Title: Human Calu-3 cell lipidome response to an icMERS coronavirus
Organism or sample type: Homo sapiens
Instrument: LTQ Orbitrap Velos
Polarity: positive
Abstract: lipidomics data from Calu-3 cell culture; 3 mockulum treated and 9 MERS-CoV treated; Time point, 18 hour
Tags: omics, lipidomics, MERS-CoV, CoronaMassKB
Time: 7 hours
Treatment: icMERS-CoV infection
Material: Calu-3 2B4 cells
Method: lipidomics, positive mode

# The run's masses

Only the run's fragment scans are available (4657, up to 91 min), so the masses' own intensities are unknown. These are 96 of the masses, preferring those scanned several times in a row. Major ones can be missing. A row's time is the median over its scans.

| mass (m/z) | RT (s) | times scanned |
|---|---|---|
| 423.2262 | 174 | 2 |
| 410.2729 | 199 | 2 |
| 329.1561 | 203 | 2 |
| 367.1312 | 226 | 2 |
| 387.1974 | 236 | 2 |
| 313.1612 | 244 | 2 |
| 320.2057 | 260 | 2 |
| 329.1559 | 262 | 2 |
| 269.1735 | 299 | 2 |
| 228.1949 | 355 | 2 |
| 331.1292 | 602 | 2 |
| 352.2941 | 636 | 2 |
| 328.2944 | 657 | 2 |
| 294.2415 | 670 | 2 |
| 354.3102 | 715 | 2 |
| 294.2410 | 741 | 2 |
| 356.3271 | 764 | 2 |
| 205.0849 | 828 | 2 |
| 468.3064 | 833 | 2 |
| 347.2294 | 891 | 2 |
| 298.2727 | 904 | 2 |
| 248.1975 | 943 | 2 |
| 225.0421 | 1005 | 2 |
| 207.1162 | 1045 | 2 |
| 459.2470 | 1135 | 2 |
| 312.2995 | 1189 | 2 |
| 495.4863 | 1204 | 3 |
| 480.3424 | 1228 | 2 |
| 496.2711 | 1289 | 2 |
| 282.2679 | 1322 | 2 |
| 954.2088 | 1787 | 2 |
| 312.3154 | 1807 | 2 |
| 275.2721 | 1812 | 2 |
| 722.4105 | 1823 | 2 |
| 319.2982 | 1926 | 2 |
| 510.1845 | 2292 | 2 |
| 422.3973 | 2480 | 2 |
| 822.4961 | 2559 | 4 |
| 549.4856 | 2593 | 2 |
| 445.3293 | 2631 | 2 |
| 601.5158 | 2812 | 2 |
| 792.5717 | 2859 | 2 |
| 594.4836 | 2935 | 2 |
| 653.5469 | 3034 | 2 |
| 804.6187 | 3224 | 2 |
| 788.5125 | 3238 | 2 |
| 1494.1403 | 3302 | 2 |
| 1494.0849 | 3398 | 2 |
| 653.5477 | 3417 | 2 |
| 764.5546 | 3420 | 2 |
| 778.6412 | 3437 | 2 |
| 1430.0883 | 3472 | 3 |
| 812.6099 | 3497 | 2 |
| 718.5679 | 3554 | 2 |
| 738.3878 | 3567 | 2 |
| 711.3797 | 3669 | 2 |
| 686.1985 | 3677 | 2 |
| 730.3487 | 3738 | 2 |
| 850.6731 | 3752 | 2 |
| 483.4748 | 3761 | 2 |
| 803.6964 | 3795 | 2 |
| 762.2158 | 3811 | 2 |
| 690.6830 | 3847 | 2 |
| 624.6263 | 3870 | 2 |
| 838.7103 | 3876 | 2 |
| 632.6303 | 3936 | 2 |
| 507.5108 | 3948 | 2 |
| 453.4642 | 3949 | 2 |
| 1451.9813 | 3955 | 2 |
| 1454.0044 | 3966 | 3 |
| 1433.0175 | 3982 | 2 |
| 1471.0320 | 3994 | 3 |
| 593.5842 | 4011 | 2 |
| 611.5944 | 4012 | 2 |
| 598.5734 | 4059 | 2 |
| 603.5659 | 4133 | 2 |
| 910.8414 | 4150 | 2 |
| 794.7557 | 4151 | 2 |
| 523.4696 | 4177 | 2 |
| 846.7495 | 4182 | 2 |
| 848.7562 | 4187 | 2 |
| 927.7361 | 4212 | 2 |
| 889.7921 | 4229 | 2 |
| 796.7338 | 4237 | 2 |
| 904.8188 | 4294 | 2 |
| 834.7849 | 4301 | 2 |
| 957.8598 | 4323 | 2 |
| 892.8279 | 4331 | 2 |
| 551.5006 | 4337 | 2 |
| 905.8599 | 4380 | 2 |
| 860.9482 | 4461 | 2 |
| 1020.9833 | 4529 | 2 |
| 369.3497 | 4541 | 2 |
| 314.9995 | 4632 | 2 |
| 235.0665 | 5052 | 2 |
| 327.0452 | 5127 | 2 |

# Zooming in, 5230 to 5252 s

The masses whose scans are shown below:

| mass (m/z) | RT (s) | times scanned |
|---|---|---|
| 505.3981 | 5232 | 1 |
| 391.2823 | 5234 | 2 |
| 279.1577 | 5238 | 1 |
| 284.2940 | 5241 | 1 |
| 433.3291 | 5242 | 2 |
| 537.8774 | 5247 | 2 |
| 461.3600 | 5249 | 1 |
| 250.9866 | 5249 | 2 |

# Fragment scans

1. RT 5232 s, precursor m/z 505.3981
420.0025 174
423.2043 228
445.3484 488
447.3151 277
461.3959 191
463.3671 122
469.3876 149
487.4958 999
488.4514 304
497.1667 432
Ion formula probably C30H53N2O4+. A better scan would help confirm this. Much of the strong signal is not assigned to this ion.

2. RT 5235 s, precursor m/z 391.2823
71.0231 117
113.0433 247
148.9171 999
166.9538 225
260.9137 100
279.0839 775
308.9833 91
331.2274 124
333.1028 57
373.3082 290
Ion formula probably C24H39O4+. Much of the strong signal is not assigned to this ion.

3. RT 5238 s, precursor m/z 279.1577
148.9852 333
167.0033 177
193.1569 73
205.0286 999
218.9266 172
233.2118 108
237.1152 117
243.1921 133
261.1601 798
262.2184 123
The ion is C16H23O4+. A better scan would help confirm this. Much of the strong signal is not assigned to this ion.

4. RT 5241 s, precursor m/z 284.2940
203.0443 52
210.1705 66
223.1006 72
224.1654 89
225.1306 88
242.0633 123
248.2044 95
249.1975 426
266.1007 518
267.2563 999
Ion formula probably C18H38NO+. Much of the strong signal is not assigned to this ion.

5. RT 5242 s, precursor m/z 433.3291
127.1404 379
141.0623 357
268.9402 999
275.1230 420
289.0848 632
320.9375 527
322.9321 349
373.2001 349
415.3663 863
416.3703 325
Ion formula probably C27H45O4+. Much of the strong signal is not assigned to this ion.

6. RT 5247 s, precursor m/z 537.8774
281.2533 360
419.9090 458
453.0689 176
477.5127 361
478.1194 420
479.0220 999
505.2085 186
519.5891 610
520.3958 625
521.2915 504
Likely inorganic or metal-containing ion. A better scan would help confirm this. Confidence 0.78.

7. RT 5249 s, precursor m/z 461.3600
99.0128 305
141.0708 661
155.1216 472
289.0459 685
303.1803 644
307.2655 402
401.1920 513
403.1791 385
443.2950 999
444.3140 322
Ion formula probably C29H49O4+. A better scan would help confirm this. Much of the strong signal is not assigned to this ion.

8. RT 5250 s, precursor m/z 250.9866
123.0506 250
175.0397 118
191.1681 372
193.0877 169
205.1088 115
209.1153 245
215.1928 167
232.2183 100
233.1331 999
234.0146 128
Likely inorganic or metal-containing ion. A better scan would help confirm this. Confidence 0.78.

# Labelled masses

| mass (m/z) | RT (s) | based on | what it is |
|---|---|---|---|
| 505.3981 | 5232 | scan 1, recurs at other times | tentatively C30H53N2O4+ (the spectrum may be mixed) (perhaps background, or a peak's tail) |
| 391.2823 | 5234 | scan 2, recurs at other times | tentatively C24H39O4+ (the spectrum may be mixed) (perhaps background, or a peak's tail) |
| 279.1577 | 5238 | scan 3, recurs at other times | probably C16H23O4+ (the spectrum may be mixed) (perhaps background, or a peak's tail) |
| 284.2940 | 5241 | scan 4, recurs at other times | tentatively C18H38NO+ (the spectrum may be mixed) (perhaps background, or a peak's tail) |
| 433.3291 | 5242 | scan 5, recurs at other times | tentatively C27H45O4+ (the spectrum may be mixed) (perhaps background, or a peak's tail) |
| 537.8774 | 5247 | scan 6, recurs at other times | probably an inorganic or metal-containing ion (perhaps background, or a peak's tail) |
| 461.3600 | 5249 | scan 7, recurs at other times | tentatively C29H49O4+ (the spectrum may be mixed) (perhaps background, or a peak's tail) |
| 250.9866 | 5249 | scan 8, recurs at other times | probably an inorganic or metal-containing ion (perhaps background, or a peak's tail) |